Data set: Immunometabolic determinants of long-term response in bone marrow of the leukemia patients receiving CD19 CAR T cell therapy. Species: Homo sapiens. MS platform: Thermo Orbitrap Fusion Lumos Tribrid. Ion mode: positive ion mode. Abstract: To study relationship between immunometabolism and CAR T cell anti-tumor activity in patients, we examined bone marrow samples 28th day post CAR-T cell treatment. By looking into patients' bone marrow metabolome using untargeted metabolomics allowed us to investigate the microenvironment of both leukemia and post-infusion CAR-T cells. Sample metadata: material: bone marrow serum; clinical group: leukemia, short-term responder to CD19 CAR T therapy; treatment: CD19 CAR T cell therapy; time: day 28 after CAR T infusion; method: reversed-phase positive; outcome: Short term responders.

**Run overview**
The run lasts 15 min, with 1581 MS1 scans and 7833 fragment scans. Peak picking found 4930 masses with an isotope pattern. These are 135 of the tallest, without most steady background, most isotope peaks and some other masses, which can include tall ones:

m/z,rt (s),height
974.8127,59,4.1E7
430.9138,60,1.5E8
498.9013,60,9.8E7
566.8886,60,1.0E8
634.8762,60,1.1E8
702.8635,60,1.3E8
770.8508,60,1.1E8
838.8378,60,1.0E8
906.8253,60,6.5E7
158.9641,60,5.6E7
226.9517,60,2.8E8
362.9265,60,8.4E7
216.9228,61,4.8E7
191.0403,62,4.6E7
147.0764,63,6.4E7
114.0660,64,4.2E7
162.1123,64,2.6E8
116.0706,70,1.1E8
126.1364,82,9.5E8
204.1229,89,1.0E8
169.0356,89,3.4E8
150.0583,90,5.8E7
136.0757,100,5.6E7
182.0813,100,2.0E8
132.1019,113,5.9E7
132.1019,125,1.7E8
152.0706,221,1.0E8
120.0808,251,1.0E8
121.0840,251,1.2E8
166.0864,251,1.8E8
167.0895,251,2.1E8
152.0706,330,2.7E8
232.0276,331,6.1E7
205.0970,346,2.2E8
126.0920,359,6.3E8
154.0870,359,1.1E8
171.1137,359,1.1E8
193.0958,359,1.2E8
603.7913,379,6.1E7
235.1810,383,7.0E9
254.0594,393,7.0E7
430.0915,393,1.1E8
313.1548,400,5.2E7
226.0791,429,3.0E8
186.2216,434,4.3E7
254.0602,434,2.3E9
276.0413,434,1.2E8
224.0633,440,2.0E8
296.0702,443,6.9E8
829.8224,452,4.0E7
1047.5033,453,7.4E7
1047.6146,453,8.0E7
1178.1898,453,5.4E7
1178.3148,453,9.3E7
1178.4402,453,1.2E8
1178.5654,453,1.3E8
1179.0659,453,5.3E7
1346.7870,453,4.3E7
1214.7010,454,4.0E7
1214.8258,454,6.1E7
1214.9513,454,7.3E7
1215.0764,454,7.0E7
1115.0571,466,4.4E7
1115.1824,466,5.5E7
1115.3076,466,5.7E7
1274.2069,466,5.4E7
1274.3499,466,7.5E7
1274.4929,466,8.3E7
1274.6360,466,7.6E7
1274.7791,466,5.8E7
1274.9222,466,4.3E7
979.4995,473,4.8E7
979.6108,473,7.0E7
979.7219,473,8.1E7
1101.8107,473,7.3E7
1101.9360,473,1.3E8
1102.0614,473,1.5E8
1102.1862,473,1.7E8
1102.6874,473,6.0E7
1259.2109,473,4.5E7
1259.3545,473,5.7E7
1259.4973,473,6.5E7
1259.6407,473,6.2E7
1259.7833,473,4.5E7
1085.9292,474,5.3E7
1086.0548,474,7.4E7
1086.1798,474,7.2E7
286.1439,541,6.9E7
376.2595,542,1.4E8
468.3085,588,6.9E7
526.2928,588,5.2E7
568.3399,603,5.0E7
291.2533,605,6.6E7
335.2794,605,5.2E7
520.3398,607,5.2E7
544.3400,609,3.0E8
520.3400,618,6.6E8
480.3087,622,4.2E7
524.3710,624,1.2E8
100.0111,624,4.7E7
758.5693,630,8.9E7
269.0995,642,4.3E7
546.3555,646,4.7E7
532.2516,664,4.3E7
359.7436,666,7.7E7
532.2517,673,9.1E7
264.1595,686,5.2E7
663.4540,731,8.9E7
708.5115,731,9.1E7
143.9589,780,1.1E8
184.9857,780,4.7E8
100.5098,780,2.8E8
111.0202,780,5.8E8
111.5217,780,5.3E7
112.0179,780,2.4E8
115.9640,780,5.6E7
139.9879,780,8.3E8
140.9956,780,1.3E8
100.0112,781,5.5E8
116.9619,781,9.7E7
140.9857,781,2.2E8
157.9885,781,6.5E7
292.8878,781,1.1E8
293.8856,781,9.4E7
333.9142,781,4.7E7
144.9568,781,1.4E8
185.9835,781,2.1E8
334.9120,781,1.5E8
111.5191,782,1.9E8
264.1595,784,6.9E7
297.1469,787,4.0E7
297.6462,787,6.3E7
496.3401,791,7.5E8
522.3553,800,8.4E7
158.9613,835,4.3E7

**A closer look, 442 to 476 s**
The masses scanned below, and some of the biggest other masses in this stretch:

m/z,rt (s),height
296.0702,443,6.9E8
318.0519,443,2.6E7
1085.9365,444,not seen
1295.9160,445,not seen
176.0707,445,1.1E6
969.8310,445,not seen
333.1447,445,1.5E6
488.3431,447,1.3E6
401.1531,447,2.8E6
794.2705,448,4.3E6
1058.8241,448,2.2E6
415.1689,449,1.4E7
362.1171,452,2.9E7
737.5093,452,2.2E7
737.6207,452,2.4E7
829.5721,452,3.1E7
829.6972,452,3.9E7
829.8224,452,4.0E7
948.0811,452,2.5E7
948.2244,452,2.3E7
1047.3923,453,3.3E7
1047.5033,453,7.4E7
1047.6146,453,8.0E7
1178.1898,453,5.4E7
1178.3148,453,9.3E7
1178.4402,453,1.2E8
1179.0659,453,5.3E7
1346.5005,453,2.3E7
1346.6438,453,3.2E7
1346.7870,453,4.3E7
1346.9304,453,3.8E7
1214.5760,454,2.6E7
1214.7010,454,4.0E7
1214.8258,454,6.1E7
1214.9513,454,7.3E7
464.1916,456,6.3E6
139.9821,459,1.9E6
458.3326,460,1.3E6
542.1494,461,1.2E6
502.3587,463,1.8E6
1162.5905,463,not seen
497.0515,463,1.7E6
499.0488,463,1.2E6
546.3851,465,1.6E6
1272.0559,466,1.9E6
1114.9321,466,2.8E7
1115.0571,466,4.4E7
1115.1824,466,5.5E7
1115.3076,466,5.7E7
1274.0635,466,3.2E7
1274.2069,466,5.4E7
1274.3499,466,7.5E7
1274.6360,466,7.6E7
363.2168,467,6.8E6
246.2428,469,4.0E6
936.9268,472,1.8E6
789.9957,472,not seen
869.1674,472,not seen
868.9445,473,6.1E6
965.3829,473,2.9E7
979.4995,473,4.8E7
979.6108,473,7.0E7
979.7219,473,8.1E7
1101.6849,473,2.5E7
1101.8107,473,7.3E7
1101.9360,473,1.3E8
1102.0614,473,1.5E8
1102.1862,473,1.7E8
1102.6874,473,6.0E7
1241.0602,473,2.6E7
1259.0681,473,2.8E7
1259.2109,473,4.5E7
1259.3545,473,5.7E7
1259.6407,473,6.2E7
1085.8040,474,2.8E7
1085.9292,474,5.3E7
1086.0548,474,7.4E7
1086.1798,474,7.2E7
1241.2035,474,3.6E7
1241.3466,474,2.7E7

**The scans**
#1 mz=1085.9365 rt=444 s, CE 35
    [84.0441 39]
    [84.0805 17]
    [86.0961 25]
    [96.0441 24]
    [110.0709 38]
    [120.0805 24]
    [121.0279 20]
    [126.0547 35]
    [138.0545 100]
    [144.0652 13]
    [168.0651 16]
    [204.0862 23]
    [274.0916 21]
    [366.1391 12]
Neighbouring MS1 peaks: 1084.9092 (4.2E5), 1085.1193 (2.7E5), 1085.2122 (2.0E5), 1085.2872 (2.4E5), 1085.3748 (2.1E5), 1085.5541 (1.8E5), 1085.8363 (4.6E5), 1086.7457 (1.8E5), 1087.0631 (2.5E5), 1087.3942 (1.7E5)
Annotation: Low-mass fragments fit 168.0651 C8H10NO3+, 144.0652 C6H10NO3+, 138.0545 C7H8NO2+, 126.0547 C6H8NO2+, 120.0805 C8H10N+, 110.0709 C5H8N3+, 96.0441 C5H6NO+, 86.0961 C5H12N+, 84.0805 C5H10N+, 84.0441 C4H6NO+.

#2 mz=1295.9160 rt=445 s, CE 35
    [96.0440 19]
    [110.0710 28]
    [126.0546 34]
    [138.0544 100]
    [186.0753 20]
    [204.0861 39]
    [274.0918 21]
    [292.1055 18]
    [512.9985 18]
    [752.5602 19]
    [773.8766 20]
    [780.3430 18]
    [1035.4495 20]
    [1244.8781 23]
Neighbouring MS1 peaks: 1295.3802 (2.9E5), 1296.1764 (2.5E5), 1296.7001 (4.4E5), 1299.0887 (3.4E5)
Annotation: Low-mass fragments fit 138.0544 C7H8NO2+, 126.0546 C6H8NO2+, 110.0710 C5H8N3+, 96.0440 C5H6NO+.

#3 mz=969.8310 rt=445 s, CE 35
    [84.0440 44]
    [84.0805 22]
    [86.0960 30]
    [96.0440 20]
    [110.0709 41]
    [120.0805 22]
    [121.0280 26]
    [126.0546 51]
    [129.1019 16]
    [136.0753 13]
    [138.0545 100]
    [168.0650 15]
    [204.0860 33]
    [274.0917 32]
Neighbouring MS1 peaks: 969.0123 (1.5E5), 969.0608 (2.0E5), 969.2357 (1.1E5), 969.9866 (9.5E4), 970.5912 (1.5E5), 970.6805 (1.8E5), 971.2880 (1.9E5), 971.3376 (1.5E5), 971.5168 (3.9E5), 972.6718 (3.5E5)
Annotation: Low-mass fragments fit 168.0650 C8H10NO3+, 138.0545 C7H8NO2+, 136.0753 C8H10NO+, 129.1019 C6H13N2O+, 126.0546 C6H8NO2+, 120.0805 C8H10N+, 110.0709 C5H8N3+, 96.0440 C5H6NO+, 86.0960 C5H12N+, 84.0805 C5H10N+, 84.0440 C4H6NO+.

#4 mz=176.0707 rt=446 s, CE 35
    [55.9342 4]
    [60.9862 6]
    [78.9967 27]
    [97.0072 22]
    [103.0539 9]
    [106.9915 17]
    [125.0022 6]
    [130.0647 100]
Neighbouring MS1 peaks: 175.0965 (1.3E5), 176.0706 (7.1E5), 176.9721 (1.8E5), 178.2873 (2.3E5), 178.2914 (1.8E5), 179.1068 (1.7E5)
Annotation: Likely formula C10H9NO2 ([M+H]+, ion C10H10NO2+).
Possible structures for C10H9NO2 [M+H]+ (probability):
- Indole-3-acetic acid, O=C(O)Cc1c[nH]c2ccccc12, p=48%
- something else, p=52%
Annotated peaks:
- 103.0539 C8H7+ loss of C2H3NO2
- 130.0647 C9H8N+ loss of CH2O2

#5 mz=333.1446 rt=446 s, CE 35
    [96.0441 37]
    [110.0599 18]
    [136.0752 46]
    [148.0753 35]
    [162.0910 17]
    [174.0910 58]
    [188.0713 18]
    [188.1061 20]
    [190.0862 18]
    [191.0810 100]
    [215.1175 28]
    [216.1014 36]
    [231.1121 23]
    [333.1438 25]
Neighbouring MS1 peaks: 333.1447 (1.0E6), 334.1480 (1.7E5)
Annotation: Likely formula C17H20N2O5 ([M+H]+, ion C17H21N2O5+).
Annotated peaks:
- 96.0441 C5H6NO+
- 110.0599 C6H8NO+
- 136.0752 C8H10NO+
- 148.0753 C9H10NO+
- 162.0910 C10H12NO+
- 174.0910 C11H12NO+
- 188.1061 C12H14NO+
- 190.0862 C11H12NO2+
- 191.0810 C10H11N2O2+
- 215.1175 C13H15N2O+
- 216.1014 C13H14NO2+
- 231.1121 C13H15N2O2+
- 333.1438 C17H21N2O5+ precursor

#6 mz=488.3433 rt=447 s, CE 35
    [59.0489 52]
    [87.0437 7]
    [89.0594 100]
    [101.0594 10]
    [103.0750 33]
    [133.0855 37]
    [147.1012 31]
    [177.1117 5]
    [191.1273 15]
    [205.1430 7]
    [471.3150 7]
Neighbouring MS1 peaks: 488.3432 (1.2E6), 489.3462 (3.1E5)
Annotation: Likely formula C22H46O10 ([M+NH4]+, ion C22H50NO10+).
Possible structures for C22H46O10 [M+NH4]+ (probability):
- CCCOCCOCCOCCOCCOCCOCCOCCOCCOCCOC, p=28%
- COCCOCCOCCOCCOCCOCCOCCOCCOCCOC(C)C, p=11%
- something else, p=61%
Annotated peaks:
- 59.0489 C3H7O+
- 87.0437 C4H7O2+
- 89.0594 C4H9O2+
- 101.0594 C5H9O2+
- 103.0750 C5H11O2+
- 133.0855 C6H13O3+
- 147.1012 C7H15O3+
- 177.1117 C8H17O4+
- 191.1273 C9H19O4+
- 205.1430 C10H21O4+
- 471.3150 C22H47O10+ loss of NH3

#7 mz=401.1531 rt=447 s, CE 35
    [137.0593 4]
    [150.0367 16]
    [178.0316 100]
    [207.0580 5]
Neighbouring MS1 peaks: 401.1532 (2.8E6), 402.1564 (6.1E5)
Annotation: [M+H]+ of C21H24N2O4S; a weak lead is N-Desmethyl Diltiazem, CNCCN1C(=O)C(OC(C)=O)C(c2ccc(OC)cc2)Sc2ccccc21 or something close to it.
Possible structures for C21H24N2O4S [M+H]+ (probability):
- N-Desmethyl Diltiazem, CNCCN1C(=O)C(OC(C)=O)C(c2ccc(OC)cc2)Sc2ccccc21, p=44%
- something else, p=56%
Annotated peaks:
- 137.0593 C8H9O2+
- 150.0367 C8H8NS+
- 178.0316 C9H8NOS+
- 207.0580 C10H11N2OS+

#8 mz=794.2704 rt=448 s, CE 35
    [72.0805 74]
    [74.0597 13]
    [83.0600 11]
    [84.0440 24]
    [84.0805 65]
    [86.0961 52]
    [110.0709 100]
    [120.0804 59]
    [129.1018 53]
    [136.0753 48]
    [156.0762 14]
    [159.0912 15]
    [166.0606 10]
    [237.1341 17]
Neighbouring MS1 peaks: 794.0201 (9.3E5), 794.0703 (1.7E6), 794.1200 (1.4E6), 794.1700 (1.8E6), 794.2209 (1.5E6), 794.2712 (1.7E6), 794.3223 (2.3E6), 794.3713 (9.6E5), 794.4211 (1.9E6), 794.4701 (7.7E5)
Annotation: Low-mass fragments fit 159.0912 C10H11N2+, 156.0762 C6H10N3O2+, 136.0753 C8H10NO+, 129.1018 C6H13N2O+, 120.0804 C8H10N+, 110.0709 C5H8N3+, 86.0961 C5H12N+, 84.0805 C5H10N+, 84.0440 C4H6NO+, 83.0600 C4H7N2+, 74.0597 C3H8NO+, 72.0805 C4H10N+. The spectrum may be mixed.

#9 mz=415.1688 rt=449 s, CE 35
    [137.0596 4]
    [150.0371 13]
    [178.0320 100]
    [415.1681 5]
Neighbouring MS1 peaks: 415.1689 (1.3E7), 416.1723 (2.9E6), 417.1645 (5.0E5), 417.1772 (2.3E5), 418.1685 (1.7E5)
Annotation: [M+H]+, C22H26N2O4S, COc1ccc(C2Sc3ccccc3N(CCN(C)C)C(=O)C2OC(C)=O)cc1, Diltiazem [level 2].
Annotated peaks:
- 137.0596 C8H9O2+
- 150.0371 C8H8NS+
- 178.0320 C9H8NOS+
- 415.1681 C22H27N2O4S+ precursor

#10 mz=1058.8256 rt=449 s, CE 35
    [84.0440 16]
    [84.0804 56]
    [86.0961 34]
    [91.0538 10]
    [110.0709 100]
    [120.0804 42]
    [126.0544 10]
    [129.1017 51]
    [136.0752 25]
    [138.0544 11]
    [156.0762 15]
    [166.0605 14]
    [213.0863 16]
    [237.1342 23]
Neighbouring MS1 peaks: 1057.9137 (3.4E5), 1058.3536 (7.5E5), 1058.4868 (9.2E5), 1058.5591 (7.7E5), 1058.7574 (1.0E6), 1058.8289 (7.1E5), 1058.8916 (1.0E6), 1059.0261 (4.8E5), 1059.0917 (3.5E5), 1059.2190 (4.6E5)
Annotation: Low-mass fragments fit 156.0762 C6H10N3O2+, 138.0544 C7H8NO2+, 136.0752 C8H10NO+, 129.1017 C6H13N2O+, 126.0544 C6H8NO2+, 120.0804 C8H10N+, 110.0709 C5H8N3+, 91.0538 C7H7+, 86.0961 C5H12N+, 84.0804 C5H10N+, 84.0440 C4H6NO+. The spectrum may be mixed.

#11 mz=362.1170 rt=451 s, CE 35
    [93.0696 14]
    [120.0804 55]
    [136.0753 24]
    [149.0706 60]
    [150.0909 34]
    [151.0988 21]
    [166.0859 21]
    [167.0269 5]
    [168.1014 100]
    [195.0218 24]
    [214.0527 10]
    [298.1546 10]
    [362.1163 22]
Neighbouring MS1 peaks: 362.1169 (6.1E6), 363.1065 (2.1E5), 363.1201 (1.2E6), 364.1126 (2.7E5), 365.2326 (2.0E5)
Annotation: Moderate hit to Omeprazole sulfone, c1(S(=O)(=O)Cc2ncc(C)c(OC)c2C)nc2cc(OC)ccc2[nH]1; C17H19N3O4S as [M+H]+. The formula is firmer than the structure.
Annotated peaks:
- 93.0696 C7H9+
- 120.0804 C8H10N+
- 136.0753 C8H10NO+
- 149.0706 C8H9N2O+
- 150.0909 C9H12NO+
- 151.0988 C9H13NO+•
- 166.0859 C9H12NO2+
- 168.1014 C9H14NO2+
- 214.0527 C9H12NO3S+
- 298.1546 C17H20N3O2+ loss of O2S
- 362.1163 C17H20N3O4S+ precursor

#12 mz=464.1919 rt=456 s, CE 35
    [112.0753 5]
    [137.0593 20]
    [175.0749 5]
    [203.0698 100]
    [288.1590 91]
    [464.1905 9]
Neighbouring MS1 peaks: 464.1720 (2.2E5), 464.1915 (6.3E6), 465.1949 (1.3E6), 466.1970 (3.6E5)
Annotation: The ion is C23H30NO9+. Likely class: Organooxygen compounds.
Annotated peaks:
- 112.0753 C6H10NO+
- 137.0593 C8H9O2+
- 175.0749 C11H11O2+
- 203.0698 C12H11O3+
- 288.1590 C17H22NO3+
- 464.1905 C23H30NO9+ precursor

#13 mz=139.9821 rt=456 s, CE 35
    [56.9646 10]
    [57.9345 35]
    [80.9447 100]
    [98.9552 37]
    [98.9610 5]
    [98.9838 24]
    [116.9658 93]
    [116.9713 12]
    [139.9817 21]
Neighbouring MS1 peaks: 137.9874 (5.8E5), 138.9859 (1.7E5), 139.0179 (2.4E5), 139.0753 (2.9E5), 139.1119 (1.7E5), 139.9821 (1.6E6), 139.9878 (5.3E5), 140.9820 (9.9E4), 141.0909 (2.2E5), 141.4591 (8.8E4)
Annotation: Reads as inorganic or metal-containing ion.

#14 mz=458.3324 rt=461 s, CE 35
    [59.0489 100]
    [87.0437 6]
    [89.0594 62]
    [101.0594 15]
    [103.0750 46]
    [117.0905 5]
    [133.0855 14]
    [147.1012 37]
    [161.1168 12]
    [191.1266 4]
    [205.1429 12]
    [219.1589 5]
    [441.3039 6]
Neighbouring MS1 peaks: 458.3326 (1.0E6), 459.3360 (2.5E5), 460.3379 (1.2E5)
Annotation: Likely formula C21H44O9 ([M+NH4]+, ion C21H48NO9+).
Possible structures for C21H44O9 [M+NH4]+ (probability):
- CCCCOCCOCCOCCOCCOCCOCCOCCOCCOC, p=17%
- something else, p=83%
Annotated peaks:
- 59.0489 C3H7O+
- 87.0437 C4H7O2+
- 89.0594 C4H9O2+
- 101.0594 C5H9O2+
- 103.0750 C5H11O2+
- 117.0905 C6H13O2+
- 133.0855 C6H13O3+
- 147.1012 C7H15O3+
- 161.1168 C8H17O3+
- 191.1266 C9H19O4+
- 205.1429 C10H21O4+
- 219.1589 C11H23O4+
- 441.3039 C21H45O9+ loss of NH3

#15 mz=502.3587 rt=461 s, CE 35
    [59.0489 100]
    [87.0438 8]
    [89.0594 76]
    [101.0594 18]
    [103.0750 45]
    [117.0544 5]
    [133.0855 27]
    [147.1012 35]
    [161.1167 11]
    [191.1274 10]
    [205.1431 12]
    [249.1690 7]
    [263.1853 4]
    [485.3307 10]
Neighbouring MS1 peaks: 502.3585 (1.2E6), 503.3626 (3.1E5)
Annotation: Likely formula C23H48O10 ([M+NH4]+, ion C23H52NO10+).
Possible structures for C23H48O10 [M+NH4]+ (probability):
- CCCCOCCOCCOCCOCCOCCOCCOCCOCCOCCOC, p=20%
- something else, p=80%
Annotated peaks:
- 59.0489 C3H7O+
- 87.0438 C4H7O2+
- 89.0594 C4H9O2+
- 101.0594 C5H9O2+
- 103.0750 C5H11O2+
- 117.0544 C5H9O3+
- 133.0855 C6H13O3+
- 147.1012 C7H15O3+
- 161.1167 C8H17O3+
- 191.1274 C9H19O4+
- 205.1431 C10H21O4+
- 249.1690 C12H25O5+
- 263.1853 C13H27O5+
- 485.3307 C23H49O10+ loss of NH3

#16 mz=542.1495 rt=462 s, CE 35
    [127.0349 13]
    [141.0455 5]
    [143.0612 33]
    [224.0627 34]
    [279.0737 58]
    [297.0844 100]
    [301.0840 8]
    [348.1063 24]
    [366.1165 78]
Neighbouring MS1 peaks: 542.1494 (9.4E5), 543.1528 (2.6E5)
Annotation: Likely formula C22H22F3N5O8 ([M+H]+, ion C22H23F3N5O8+).
Possible structures for C22H22F3N5O8 [M+H]+ (probability):
- CC(c1ncnc(OC2OC(C(=O)O)C(O)C(O)C2O)c1F)C(O)(Cn1cncn1)c1ccc(F)cc1F, p=28%
- CC(c1nc(OC2OC(C(=O)O)C(O)C(O)C2O)ncc1F)C(O)(Cn1cncn1)c1ccc(F)cc1F, p=27%
- O=C(O)C1OC(OCC(c2ncncc2F)C(Cn2cncn2)c2c(O)cc(F)cc2F)C(O)C(O)C1O (in silico), p=3%
- something else, p=42%
Annotated peaks:
- 141.0455 C6H6FN2O+
- 143.0612 C6H8FN2O+
- 366.1165 C16H15F3N5O2+

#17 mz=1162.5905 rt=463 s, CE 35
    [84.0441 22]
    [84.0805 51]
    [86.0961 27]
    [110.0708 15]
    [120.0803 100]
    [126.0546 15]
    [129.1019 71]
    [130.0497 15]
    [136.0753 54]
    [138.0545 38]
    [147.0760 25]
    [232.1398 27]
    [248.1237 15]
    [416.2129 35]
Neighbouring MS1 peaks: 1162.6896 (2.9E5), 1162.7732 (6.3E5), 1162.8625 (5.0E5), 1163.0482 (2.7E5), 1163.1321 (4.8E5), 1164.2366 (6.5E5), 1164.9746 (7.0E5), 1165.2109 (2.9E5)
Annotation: Low-mass fragments fit 147.0760 C5H11N2O3+, 138.0545 C7H8NO2+, 136.0753 C8H10NO+, 130.0497 C5H8NO3+, 129.1019 C6H13N2O+, 126.0546 C6H8NO2+, 120.0803 C8H10N+, 110.0708 C5H8N3+, 86.0961 C5H12N+, 84.0805 C5H10N+, 84.0441 C4H6NO+.

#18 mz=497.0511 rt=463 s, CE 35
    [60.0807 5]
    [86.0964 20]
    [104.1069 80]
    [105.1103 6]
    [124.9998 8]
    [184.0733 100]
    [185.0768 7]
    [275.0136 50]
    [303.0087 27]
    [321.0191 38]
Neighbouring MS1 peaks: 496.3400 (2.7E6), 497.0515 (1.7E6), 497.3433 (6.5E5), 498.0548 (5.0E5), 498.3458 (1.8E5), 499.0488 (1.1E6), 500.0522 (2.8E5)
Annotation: Precursor loses C6H8O6 to 321.0191. Low-mass fragments fit 104.1069 C5H14NO+, 86.0964 C5H12N+. The spectrum may be mixed.

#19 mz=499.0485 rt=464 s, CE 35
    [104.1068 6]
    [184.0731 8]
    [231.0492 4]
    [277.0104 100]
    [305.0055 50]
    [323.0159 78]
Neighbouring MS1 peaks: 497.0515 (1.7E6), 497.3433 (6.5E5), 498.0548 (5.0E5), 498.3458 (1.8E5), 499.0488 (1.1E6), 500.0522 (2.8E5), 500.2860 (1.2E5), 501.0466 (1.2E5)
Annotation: [M+H]+ of C21H18Cl2N2O8; a weak lead is O=C1Nc2ccc(Cl)cc2C(c2ccccc2Cl)=NC1OC1OC(C(=O)O)C(O)C(O)C1O or something close to it. The selected precursor is its M+2 isotope peak.

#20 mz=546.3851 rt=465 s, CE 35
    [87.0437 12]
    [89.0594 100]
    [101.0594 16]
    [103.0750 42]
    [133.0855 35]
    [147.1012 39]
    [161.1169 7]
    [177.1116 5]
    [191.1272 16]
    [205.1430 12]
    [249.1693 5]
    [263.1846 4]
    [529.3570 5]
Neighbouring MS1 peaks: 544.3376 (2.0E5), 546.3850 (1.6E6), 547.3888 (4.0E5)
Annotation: Likely formula C25H52O11 ([M+NH4]+, ion C25H56NO11+). Likely class: Organooxygen compounds.
Annotated peaks:
- 87.0437 C4H7O2+
- 89.0594 C4H9O2+
- 101.0594 C5H9O2+
- 103.0750 C5H11O2+
- 133.0855 C6H13O3+
- 147.1012 C7H15O3+
- 161.1169 C8H17O3+
- 177.1116 C8H17O4+
- 191.1272 C9H19O4+
- 205.1430 C10H21O4+
- 249.1693 C12H25O5+
- 263.1846 C13H27O5+
- 529.3570 C25H53O11+ loss of NH3

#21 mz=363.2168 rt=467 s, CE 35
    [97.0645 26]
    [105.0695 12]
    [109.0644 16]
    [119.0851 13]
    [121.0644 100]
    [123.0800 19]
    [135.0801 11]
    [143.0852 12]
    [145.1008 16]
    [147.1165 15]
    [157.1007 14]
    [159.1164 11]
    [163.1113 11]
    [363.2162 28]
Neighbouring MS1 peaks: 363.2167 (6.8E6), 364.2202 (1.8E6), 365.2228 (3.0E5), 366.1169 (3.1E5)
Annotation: [M+H]+, C21H30O5, CC12CCC(=O)C=C1CCC1C2C(O)CC2(C)C1CCC2(O)C(=O)CO, Hydrocortisone [level 2].
Annotated peaks:
- 97.0645 C6H9O+
- 105.0695 C8H9+
- 109.0644 C7H9O+
- 119.0851 C9H11+
- 121.0644 C8H9O+
- 123.0800 C8H11O+
- 135.0801 C9H11O+
- 143.0852 C11H11+
- 145.1008 C11H13+
- 147.1165 C11H15+
- 157.1007 C12H13+
- 159.1164 C12H15+
- 163.1113 C11H15O+
- 363.2162 C21H31O5+ precursor

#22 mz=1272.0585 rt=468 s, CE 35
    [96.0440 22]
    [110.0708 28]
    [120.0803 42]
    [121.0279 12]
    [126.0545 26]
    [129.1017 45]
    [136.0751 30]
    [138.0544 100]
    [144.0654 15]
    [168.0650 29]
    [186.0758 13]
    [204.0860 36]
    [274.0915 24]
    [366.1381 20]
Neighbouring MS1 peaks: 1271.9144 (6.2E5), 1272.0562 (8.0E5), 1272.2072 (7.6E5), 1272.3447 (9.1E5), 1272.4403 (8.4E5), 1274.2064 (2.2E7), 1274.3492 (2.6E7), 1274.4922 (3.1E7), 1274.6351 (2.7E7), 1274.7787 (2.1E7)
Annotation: Low-mass fragments fit 168.0650 C8H10NO3+, 144.0654 C6H10NO3+, 138.0544 C7H8NO2+, 136.0751 C8H10NO+, 129.1017 C6H13N2O+, 126.0545 C6H8NO2+, 120.0803 C8H10N+, 110.0708 C5H8N3+, 96.0440 C5H6NO+. The spectrum may be mixed.

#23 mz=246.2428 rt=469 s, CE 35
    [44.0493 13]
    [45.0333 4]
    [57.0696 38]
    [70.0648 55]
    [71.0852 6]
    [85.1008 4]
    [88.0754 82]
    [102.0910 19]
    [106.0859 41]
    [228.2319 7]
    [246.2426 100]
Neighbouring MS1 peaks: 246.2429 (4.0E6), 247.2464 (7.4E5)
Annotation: The ion is C14H32NO2+.
Annotated peaks:
- 45.0333 C2H5O+
- 57.0696 C4H9+
- 71.0852 C5H11+
- 85.1008 C6H13+
- 228.2319 C14H30NO+ loss of H2O
- 246.2426 C14H32NO2+ precursor

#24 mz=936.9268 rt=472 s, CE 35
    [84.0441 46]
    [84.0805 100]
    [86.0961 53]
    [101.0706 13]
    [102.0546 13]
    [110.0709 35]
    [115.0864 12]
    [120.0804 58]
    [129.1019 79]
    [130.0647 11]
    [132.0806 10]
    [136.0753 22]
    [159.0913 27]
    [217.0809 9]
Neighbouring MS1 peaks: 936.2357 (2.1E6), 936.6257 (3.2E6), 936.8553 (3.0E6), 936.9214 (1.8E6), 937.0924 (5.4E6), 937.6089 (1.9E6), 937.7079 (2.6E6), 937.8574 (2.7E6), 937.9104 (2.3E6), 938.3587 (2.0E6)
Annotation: Low-mass fragments fit 159.0913 C10H11N2+, 136.0753 C8H10NO+, 132.0806 C9H10N+, 130.0647 C9H8N+, 129.1019 C6H13N2O+, 120.0804 C8H10N+, 115.0864 C5H11N2O+, 110.0709 C5H8N3+, 102.0546 C4H8NO2+, 101.0706 C4H9N2O+, 86.0961 C5H12N+, 84.0805 C5H10N+, 84.0441 C4H6NO+. The spectrum may be mixed.

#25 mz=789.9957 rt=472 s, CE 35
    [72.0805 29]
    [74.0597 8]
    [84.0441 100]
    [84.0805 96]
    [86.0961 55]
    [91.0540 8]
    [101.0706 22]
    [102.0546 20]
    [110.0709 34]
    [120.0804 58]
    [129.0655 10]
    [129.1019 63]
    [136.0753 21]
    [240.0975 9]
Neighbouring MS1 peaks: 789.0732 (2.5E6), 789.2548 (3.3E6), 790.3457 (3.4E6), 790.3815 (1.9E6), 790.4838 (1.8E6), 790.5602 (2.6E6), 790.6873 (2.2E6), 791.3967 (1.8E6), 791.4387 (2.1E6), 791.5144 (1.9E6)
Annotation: Low-mass fragments fit 136.0753 C8H10NO+, 129.1019 C6H13N2O+, 129.0655 C5H9N2O2+, 120.0804 C8H10N+, 110.0709 C5H8N3+, 102.0546 C4H8NO2+, 101.0706 C4H9N2O+, 91.0540 C7H7+, 86.0961 C5H12N+, 84.0805 C5H10N+, 84.0441 C4H6NO+, 74.0597 C3H8NO+, 72.0805 C4H10N+.

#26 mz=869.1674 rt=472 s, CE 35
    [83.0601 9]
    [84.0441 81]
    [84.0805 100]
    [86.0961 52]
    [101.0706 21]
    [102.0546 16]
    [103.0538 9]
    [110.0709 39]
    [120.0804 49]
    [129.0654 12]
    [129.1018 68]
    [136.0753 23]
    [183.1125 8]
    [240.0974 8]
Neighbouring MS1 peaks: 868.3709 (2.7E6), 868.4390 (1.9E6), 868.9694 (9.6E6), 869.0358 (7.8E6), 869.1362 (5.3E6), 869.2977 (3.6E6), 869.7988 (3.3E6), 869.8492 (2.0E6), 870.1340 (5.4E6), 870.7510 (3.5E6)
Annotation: Low-mass fragments fit 136.0753 C8H10NO+, 129.1018 C6H13N2O+, 129.0654 C5H9N2O2+, 120.0804 C8H10N+, 110.0709 C5H8N3+, 103.0538 C8H7+, 102.0546 C4H8NO2+, 101.0706 C4H9N2O+, 86.0961 C5H12N+, 84.0805 C5H10N+, 84.0441 C4H6NO+, 83.0601 C4H7N2+.

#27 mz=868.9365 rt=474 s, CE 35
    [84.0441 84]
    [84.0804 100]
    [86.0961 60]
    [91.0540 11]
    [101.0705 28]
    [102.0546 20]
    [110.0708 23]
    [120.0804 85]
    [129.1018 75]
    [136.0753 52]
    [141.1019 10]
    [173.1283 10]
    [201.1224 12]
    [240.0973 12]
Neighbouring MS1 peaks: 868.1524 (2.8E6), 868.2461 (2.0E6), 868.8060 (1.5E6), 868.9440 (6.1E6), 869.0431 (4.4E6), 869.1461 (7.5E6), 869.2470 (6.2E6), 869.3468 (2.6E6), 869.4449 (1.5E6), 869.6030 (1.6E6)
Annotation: Low-mass fragments fit 173.1283 C8H17N2O2+, 141.1019 C7H13N2O+, 136.0753 C8H10NO+, 129.1018 C6H13N2O+, 120.0804 C8H10N+, 110.0708 C5H8N3+, 102.0546 C4H8NO2+, 101.0705 C4H9N2O+, 91.0540 C7H7+, 86.0961 C5H12N+, 84.0804 C5H10N+, 84.0441 C4H6NO+. The spectrum may be mixed.

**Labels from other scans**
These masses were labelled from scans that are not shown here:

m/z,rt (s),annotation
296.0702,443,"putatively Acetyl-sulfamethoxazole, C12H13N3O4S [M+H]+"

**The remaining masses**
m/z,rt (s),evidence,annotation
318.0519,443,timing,probably [M+Na]+ of the molecule that gives 296.0702 (putatively Acetyl-sulfamethoxazole)
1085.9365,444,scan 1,unknown
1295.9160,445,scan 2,unknown
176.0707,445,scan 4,probably C10H9NO2 [M+H]+
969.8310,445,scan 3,unknown
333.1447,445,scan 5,probably C17H20N2O5 [M+H]+
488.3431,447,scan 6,probably C22H46O10 [M+NH4]+
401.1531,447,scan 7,"tentatively N-Desmethyl Diltiazem or an isomer, C21H24N2O4S [M+H]+"
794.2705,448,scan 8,unknown
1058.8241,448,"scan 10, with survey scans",probably an isotope peak of 1058.4883
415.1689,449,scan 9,"putatively Diltiazem, C22H26N2O4S [M+H]+"
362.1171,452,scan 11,"tentatively Omeprazole sulfone or an isomer, C17H19N3O4S [M+H]+"
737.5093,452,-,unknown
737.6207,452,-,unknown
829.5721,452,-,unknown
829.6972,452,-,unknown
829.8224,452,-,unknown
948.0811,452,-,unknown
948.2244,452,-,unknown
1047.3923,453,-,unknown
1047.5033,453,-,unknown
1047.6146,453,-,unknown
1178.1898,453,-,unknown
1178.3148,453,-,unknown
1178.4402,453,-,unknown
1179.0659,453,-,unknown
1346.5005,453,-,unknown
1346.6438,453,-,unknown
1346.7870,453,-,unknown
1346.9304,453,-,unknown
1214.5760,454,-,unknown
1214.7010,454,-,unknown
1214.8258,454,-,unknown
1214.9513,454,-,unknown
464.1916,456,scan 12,C23H30NO9+
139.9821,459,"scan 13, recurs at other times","probably an inorganic or metal-containing ion (perhaps background, or a peak's tail)"
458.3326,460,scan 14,probably C21H44O9 [M+NH4]+
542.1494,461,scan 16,probably C22H22F3N5O8 [M+H]+
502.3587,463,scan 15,probably C23H48O10 [M+NH4]+
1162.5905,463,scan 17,unknown
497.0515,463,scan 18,unknown
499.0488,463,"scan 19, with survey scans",probably an isotope peak of 497.0515
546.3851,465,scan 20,probably C25H52O11 [M+NH4]+
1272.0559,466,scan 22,unknown
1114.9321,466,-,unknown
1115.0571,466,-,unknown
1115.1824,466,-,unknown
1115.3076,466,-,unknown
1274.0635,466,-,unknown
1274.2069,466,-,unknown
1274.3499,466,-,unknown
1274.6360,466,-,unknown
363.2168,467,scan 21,"putatively Hydrocortisone, C21H30O5 [M+H]+"
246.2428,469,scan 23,C14H32NO2+
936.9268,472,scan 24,unknown
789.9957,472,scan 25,unknown
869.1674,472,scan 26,unknown
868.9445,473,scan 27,unknown
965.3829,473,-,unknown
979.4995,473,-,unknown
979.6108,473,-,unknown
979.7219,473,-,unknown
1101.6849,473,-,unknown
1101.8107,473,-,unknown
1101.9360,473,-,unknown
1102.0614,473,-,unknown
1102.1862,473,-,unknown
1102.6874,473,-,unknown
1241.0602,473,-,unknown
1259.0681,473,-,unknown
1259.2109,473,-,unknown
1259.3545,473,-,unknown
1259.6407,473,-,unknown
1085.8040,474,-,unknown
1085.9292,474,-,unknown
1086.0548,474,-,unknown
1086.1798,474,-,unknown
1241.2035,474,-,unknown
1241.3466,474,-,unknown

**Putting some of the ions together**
- At 443 s, 2 masses probably come from one molecule, putatively Acetyl-sulfamethoxazole (C12H13N3O4S): 296.0702 [M+H]+ and 318.0519 [M+Na]+.